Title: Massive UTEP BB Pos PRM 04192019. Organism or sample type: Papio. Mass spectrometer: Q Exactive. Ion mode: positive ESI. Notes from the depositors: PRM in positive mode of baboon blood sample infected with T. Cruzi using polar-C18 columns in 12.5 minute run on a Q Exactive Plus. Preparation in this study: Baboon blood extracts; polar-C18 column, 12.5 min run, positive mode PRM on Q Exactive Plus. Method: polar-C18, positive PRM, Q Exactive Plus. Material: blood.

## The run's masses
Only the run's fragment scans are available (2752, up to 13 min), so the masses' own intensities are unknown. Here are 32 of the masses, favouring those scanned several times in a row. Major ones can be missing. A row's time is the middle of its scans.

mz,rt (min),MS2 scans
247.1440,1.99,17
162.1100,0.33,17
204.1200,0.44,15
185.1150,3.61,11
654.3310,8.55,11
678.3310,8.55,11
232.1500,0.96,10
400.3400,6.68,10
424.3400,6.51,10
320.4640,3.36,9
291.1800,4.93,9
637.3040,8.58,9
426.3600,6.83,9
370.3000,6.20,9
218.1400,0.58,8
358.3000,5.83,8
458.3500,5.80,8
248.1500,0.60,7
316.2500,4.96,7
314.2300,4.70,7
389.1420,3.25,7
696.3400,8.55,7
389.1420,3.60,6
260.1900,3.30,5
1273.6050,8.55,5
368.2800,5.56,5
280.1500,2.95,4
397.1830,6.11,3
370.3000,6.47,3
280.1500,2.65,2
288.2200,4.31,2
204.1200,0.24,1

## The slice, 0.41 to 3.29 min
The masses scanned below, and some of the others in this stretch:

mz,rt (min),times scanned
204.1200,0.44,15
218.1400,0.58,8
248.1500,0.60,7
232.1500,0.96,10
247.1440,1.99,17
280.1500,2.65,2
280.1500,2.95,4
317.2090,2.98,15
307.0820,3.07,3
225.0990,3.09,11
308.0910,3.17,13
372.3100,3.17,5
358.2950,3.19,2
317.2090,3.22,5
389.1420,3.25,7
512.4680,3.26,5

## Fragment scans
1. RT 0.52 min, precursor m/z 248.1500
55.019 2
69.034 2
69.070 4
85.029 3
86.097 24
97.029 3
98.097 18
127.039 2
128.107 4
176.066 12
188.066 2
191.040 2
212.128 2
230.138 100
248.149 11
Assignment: C11H22NO5+; most likely C11H21NO5 as [M+H]+. No structure assigned. Confidence 0.98.
Possible structures for C11H21NO5 [M+H]+ (probability):
  OCC1OC(O)(CN2CCCCC2)C(O)C1O (12%)
  2-(hydroxymethyl)-6-piperidin-1-yloxane-3,4,5-triol, OCC1OC(N2CCCCC2)C(O)C(O)C1O (5%)
  something else (83%)
Annotated peaks:
  86.097 C5H12N+
  98.097 C6H12N+
  230.138 C11H20NO4+
  248.149 C11H22NO5+ (precursor)

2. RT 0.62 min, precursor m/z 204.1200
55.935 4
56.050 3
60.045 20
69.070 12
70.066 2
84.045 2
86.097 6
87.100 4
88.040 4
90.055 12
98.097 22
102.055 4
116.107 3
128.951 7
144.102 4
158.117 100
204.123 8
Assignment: Ion formula C9H18NO4+; adduct and structure open. Confidence 0.92. Class: Carboxylic acids and derivatives.
Annotated peaks:
  60.045 C2H6NO+
  69.070 C5H9+
  86.097 C5H12N+
  88.040 C3H6NO2+
  90.055 C3H8NO2+
  98.097 C6H12N+
  102.055 C4H8NO2+
  158.117 C8H16NO2+
  204.123 C9H18NO4+ (precursor)

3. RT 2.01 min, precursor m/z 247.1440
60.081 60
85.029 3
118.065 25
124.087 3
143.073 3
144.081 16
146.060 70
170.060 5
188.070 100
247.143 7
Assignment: [M+H]+ of Hypaphorine (C14H18N2O2); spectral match. C[N+](C)(C)C(Cc1c[nH]c2ccccc12)C(=O)[O-] A positional isomer or stereoisomer could give the same spectrum. Class: Organic acids and derivatives > Carboxylic acids and derivatives.
Annotated peaks:
  60.081 C3H10N+ protonated trimethylamine
  118.065 C8H8N+
  144.081 C10H10N+
  146.060 C9H8NO+
  170.060 C11H8NO+
  188.070 C11H10NO2+
  247.143 C14H19N2O2+ (precursor)

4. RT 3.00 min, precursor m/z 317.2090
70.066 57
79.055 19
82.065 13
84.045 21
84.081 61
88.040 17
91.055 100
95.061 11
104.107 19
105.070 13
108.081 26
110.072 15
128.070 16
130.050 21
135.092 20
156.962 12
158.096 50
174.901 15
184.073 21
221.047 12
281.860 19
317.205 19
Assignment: Ion formula probably C15H29N2O5+. A better scan would help confirm this. Confidence 0.76.
Possible structures for C15H28N2O5 [M+H]+ (probability):
  9-[[(5S)-5-amino-5-carboxypentyl]amino]-9-oxononanoic acid, NC(CCCCNC(=O)CCCCCCCC(=O)O)C(=O)O (25%)
  9-[[(1S)-5-amino-1-carboxypentyl]amino]-9-oxononanoic acid, NCCCCC(NC(=O)CCCCCCCC(=O)O)C(=O)O (in silico) (6%)
  something else (69%)
Annotated peaks:
  70.066 C4H8N+
  79.055 C6H7+
  82.065 C5H8N+
  84.045 C4H6NO+
  84.081 C5H10N+
  88.040 C3H6NO2+
  91.055 C7H7+
  95.061 C5H7N2+
  104.107 C5H14NO+
  105.070 C8H9+
  108.081 C7H10N+
  128.070 C6H10NO2+
  130.050 C5H8NO3+
  135.092 C8H11N2+
  158.096 C11H12N+
  317.205 C15H29N2O5+ (precursor)

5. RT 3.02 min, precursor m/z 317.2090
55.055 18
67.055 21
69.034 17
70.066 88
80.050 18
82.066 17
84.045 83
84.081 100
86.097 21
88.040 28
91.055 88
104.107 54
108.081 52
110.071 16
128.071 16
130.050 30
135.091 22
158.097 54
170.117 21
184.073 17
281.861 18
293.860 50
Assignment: Fragments with one fitting formula: 130.050 C5H8NO3+, 108.081 C7H10N+, 104.107 C5H14NO+, 91.055 C7H7+, 88.040 C3H6NO2+, 86.097 C5H12N+, 84.081 C5H10N+, 84.045 C4H6NO+, 82.066 C5H8N+, 80.050 C5H6N+, 70.066 C4H8N+, 67.055 C5H7+, 55.055 C4H7+. Commonly read as 104.107 (choline), 91.055 (benzyl or tropylium), 84.081 (lysine or pipecolate immonium), though other structures fit.

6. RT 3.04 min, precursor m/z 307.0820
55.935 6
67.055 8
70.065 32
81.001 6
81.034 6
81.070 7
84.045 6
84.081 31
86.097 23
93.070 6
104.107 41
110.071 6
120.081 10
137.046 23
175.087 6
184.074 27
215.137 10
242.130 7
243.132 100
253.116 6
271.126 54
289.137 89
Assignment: Fragments with one fitting formula: 104.107 C5H14NO+, 93.070 C7H9+, 86.097 C5H12N+, 84.081 C5H10N+, 84.045 C4H6NO+, 81.070 C6H9+, 70.065 C4H8N+, 67.055 C5H7+. Commonly read as 104.107 (choline), 84.081 (lysine or pipecolate immonium), 70.065 (proline immonium), though other structures fit.

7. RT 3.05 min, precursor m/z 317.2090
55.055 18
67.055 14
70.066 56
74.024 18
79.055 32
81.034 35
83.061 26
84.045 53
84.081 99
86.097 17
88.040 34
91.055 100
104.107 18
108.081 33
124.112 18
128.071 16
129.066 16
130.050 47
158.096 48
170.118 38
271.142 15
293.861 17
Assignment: Fragments with one fitting formula: 130.050 C5H8NO3+, 124.112 C8H14N+, 108.081 C7H10N+, 104.107 C5H14NO+, 91.055 C7H7+, 88.040 C3H6NO2+, 86.097 C5H12N+, 84.081 C5H10N+, 84.045 C4H6NO+, 83.061 C4H7N2+, 79.055 C6H7+, 74.024 C2H4NO2+, 70.066 C4H8N+, 67.055 C5H7+, 55.055 C4H7+. Commonly read as 104.107 (choline), 91.055 (benzyl or tropylium), 84.081 (lysine or pipecolate immonium), though other structures fit.

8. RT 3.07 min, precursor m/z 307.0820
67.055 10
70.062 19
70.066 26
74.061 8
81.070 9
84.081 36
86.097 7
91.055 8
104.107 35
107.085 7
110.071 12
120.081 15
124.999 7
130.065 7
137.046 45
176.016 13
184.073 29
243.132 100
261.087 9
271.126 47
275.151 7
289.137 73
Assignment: Ion formula probably C16H11N4O3+. The call may need more than this one scan.

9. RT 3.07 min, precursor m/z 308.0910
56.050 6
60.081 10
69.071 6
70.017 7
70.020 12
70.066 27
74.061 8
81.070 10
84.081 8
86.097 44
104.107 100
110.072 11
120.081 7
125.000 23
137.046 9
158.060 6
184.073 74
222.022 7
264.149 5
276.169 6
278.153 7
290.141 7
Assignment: Ranked ion formulas (unconfirmed): C10H18N3O6S+, score 0.20. Fragments with one fitting formula: 104.107 C5H14NO+, 86.097 C5H12N+, 84.081 C5H10N+, 81.070 C6H9+, 74.061 C3H8NO+, 70.066 C4H8N+, 69.071 C5H9+, 60.081 C3H10N+, 56.050 C3H6N+. Commonly read as 104.107 (choline), 70.066 (proline immonium), though other structures fit.

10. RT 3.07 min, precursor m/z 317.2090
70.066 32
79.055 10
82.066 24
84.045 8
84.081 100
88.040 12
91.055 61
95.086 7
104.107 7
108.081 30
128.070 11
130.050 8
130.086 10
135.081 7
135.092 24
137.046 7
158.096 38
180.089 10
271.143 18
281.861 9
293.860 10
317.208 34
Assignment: Fragments with one fitting formula: 130.050 C5H8NO3+, 108.081 C7H10N+, 104.107 C5H14NO+, 95.086 C7H11+, 91.055 C7H7+, 88.040 C3H6NO2+, 84.081 C5H10N+, 84.045 C4H6NO+, 82.066 C5H8N+, 79.055 C6H7+, 70.066 C4H8N+. Commonly read as 91.055 (benzyl or tropylium), 84.081 (lysine or pipecolate immonium), 70.066 (proline immonium), though other structures fit.

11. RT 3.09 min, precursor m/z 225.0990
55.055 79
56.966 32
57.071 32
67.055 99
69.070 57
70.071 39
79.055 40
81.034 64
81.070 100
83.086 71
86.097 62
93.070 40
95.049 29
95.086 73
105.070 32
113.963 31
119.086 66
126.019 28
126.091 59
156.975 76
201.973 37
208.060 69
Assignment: Ranked ion formulas (unconfirmed): C9H13N4O3+, score 0.22. Fragments with one fitting formula: 126.019 C5H4NO3+, 95.086 C7H11+, 93.070 C7H9+, 86.097 C5H12N+, 83.086 C6H11+, 81.070 C6H9+, 79.055 C6H7+, 69.070 C5H9+, 67.055 C5H7+, 57.071 C4H9+, 55.055 C4H7+.

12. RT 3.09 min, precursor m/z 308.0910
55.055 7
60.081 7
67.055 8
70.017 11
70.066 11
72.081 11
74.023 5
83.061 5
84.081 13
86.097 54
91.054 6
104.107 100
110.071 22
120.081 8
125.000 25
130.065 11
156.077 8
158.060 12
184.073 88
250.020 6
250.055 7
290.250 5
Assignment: Ranked ion formulas (unconfirmed): C13H15ClN5O2+, score 0.20; C10H18N3O6S+, score 0.17. Fragments with one fitting formula: 104.107 C5H14NO+, 86.097 C5H12N+, 84.081 C5H10N+, 83.061 C4H7N2+, 74.023 C2H4NO2+, 72.081 C4H10N+, 70.066 C4H8N+, 67.055 C5H7+, 60.081 C3H10N+, 55.055 C4H7+. Commonly read as 104.107 (choline), though other structures fit.

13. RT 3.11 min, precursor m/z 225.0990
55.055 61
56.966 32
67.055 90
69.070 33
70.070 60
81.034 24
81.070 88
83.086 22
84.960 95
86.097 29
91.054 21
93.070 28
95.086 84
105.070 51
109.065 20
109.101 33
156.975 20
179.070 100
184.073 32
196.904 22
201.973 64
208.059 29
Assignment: Fragments with one fitting formula: 109.101 C8H13+, 105.070 C8H9+, 95.086 C7H11+, 93.070 C7H9+, 91.054 C7H7+, 86.097 C5H12N+, 83.086 C6H11+, 81.070 C6H9+, 69.070 C5H9+, 67.055 C5H7+, 55.055 C4H7+. Commonly read as 91.054 (benzyl or tropylium), though other structures fit.

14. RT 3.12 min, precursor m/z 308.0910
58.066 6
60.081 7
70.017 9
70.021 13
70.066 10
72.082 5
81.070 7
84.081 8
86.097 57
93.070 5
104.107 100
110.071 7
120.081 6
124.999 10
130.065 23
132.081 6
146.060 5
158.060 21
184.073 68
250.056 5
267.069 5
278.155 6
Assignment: Ranked ion formulas (unconfirmed): C10H18N3O6S+, score 0.18. Fragments with one fitting formula: 132.081 C9H10N+, 120.081 C8H10N+, 104.107 C5H14NO+, 86.097 C5H12N+, 84.081 C5H10N+, 72.082 C4H10N+, 70.066 C4H8N+, 60.081 C3H10N+, 58.066 C3H8N+. Commonly read as 104.107 (choline), though other structures fit.

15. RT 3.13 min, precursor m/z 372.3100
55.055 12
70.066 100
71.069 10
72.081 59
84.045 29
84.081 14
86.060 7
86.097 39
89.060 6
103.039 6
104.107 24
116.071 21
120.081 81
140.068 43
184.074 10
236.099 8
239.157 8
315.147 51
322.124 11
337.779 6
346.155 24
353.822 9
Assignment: Ion formula probably C21H42NO4+. A better scan would help confirm this. Confidence 0.72.
Annotated peaks:
  55.055 C4H7+
  70.066 C4H8N+
  72.081 C4H10N+
  84.045 C4H6NO+
  84.081 C5H10N+
  86.060 C4H8NO+
  86.097 C5H12N+
  103.039 C4H7O3+
  104.107 C5H14NO+
  116.071 C5H10NO2+
  120.081 C8H10N+

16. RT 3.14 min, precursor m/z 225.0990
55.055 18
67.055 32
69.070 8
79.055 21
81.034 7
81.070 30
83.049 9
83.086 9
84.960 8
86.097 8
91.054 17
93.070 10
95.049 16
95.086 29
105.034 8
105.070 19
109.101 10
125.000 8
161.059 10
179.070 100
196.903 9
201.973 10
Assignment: Probably not a sample metabolite as such: calcium adduct ion, CaC5H19N3O4+. Confidence 0.58.

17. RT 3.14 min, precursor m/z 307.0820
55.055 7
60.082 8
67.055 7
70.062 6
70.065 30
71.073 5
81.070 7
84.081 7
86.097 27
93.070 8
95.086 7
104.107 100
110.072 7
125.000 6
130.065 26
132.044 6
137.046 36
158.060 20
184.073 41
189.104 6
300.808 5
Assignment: Fragments with one fitting formula: 104.107 C5H14NO+, 95.086 C7H11+, 93.070 C7H9+, 86.097 C5H12N+, 84.081 C5H10N+, 81.070 C6H9+, 70.065 C4H8N+, 67.055 C5H7+, 60.082 C3H10N+, 55.055 C4H7+. Commonly read as 104.107 (choline), 70.065 (proline immonium), though other structures fit.

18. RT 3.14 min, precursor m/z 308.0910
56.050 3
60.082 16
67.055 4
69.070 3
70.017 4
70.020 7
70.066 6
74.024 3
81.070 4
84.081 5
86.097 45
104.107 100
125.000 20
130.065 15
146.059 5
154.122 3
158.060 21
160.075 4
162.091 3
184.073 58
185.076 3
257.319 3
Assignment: Ranked ion formulas (unconfirmed): C10H18N3O6S+, score 0.21. Fragments with one fitting formula: 104.107 C5H14NO+, 86.097 C5H12N+, 84.081 C5H10N+, 70.066 C4H8N+, 60.082 C3H10N+. Commonly read as 104.107 (choline), though other structures fit.

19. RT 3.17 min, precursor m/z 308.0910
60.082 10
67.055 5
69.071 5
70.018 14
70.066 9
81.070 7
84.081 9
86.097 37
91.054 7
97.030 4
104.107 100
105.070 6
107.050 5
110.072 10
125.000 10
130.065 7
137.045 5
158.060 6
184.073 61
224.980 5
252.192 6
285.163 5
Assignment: Fragments with one fitting formula: 105.070 C8H9+, 104.107 C5H14NO+, 91.054 C7H7+, 86.097 C5H12N+, 84.081 C5H10N+, 81.070 C6H9+, 70.066 C4H8N+, 67.055 C5H7+, 60.082 C3H10N+. Commonly read as 104.107 (choline), though other structures fit.

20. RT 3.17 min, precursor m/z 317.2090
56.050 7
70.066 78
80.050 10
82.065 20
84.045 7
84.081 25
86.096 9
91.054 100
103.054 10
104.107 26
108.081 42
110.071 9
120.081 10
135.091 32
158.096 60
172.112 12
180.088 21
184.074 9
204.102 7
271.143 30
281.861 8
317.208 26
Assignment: Fragments with one fitting formula: 104.107 C5H14NO+, 91.054 C7H7+, 86.096 C5H12N+, 84.081 C5H10N+, 84.045 C4H6NO+, 82.065 C5H8N+, 80.050 C5H6N+, 70.066 C4H8N+, 56.050 C3H6N+. Commonly read as 104.107 (choline), 91.054 (benzyl or tropylium), 84.081 (lysine or pipecolate immonium), though other structures fit.

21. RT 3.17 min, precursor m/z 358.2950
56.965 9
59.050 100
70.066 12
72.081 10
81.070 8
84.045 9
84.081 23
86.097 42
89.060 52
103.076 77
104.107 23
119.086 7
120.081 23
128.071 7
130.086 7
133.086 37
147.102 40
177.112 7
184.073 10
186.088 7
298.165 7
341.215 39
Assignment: Ion formula probably C20H40NO4+. Confidence 0.76.
Annotated peaks:
  59.050 C3H7O+
  70.066 C4H8N+
  72.081 C4H10N+
  81.070 C6H9+
  84.045 C4H6NO+
  84.081 C5H10N+
  86.097 C5H12N+
  103.076 C5H11O2+
  104.107 C5H14NO+
  119.086 C9H11+
  120.081 C8H10N+
  128.071 C6H10NO2+
  130.086 C6H12NO2+
  147.102 C7H15O3+

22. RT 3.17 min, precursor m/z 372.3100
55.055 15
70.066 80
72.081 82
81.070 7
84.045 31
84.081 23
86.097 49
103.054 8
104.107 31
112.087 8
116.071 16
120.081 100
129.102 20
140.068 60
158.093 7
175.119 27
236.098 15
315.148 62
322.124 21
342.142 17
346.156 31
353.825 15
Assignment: Ion formula probably C21H42NO4+. A better scan would help confirm this. Confidence 0.71.
Annotated peaks:
  55.055 C4H7+
  70.066 C4H8N+
  72.081 C4H10N+
  81.070 C6H9+
  84.045 C4H6NO+
  84.081 C5H10N+
  86.097 C5H12N+
  103.054 C8H7+
  104.107 C5H14NO+
  116.071 C5H10NO2+
  120.081 C8H10N+

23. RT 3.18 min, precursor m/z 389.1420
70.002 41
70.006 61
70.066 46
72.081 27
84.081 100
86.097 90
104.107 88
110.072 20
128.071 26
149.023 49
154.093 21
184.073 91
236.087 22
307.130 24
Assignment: Fragments with one fitting formula: 104.107 C5H14NO+, 86.097 C5H12N+, 84.081 C5H10N+, 72.081 C4H10N+, 70.066 C4H8N+. Commonly read as 104.107 (choline), 84.081 (lysine or pipecolate immonium), 70.066 (proline immonium), though other structures fit.

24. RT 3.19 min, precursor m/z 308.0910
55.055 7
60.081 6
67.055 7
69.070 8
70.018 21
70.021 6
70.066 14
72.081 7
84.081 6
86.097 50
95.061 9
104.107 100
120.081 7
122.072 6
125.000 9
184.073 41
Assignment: Ranked ion formulas (unconfirmed): C10H18N3O6S+, score 0.24. Fragments with one fitting formula: 120.081 C8H10N+, 104.107 C5H14NO+, 95.061 C5H7N2+, 86.097 C5H12N+, 84.081 C5H10N+, 72.081 C4H10N+, 70.066 C4H8N+, 69.070 C5H9+, 67.055 C5H7+, 60.081 C3H10N+, 55.055 C4H7+. Commonly read as 104.107 (choline), though other structures fit.

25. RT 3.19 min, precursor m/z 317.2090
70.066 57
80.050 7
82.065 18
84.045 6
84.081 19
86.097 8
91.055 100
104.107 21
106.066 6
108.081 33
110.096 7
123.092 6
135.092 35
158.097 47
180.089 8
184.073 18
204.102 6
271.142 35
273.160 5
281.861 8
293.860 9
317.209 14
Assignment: Fragments with one fitting formula: 123.092 C7H11N2+, 108.081 C7H10N+, 106.066 C7H8N+, 104.107 C5H14NO+, 91.055 C7H7+, 86.097 C5H12N+, 84.081 C5H10N+, 84.045 C4H6NO+, 82.065 C5H8N+, 80.050 C5H6N+, 70.066 C4H8N+. Commonly read as 104.107 (choline), 91.055 (benzyl or tropylium), 84.081 (lysine or pipecolate immonium), though other structures fit.

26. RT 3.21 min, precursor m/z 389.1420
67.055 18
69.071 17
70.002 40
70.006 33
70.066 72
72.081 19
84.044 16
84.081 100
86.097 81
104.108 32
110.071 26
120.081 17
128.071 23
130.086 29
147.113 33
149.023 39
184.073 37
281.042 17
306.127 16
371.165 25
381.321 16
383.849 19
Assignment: Fragments with one fitting formula: 147.113 C6H15N2O2+, 120.081 C8H10N+, 104.108 C5H14NO+, 86.097 C5H12N+, 84.081 C5H10N+, 84.044 C4H6NO+, 72.081 C4H10N+, 70.066 C4H8N+, 69.071 C5H9+, 67.055 C5H7+. Commonly read as 120.081 (phenylalanine immonium), 104.108 (choline), 84.081 (lysine or pipecolate immonium), though other structures fit.

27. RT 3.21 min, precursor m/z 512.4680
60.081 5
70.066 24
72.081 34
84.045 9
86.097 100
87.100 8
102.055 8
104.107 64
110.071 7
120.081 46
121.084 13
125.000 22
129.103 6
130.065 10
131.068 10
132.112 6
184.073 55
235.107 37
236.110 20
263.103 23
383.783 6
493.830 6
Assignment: Fragments with one fitting formula: 104.107 C5H14NO+, 102.055 C4H8NO2+, 86.097 C5H12N+, 84.045 C4H6NO+, 72.081 C4H10N+, 70.066 C4H8N+, 60.081 C3H10N+. Commonly read as 104.107 (choline), 70.066 (proline immonium), though other structures fit.

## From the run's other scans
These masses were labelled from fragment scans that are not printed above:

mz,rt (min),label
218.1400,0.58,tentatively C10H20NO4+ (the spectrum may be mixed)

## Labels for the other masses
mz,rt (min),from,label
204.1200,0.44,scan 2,C9H18NO4+
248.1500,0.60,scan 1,probably C11H21NO5 [M+H]+
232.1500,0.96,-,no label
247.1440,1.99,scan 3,"putatively Hypaphorine, C14H18N2O2 [M+H]+"
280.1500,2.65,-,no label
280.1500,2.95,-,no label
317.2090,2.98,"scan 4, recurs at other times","tentatively C15H29N2O5+ (perhaps background, or a peak's tail)"
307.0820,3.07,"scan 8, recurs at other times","tentatively C16H11N4O3+ (perhaps background, or a peak's tail)"
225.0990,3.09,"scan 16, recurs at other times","probably a calcium adduct ion (perhaps background, or a peak's tail)"
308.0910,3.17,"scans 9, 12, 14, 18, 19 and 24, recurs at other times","no label (perhaps background, or a peak's tail)"
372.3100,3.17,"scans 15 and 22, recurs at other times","tentatively C21H42NO4+ (perhaps background, or a peak's tail)"
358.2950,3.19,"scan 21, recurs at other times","tentatively C20H40NO4+ (perhaps background, or a peak's tail)"
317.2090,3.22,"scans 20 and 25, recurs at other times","no label (perhaps background, or a peak's tail)"
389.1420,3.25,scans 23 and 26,no label
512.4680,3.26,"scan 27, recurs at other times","no label (perhaps background, or a peak's tail)"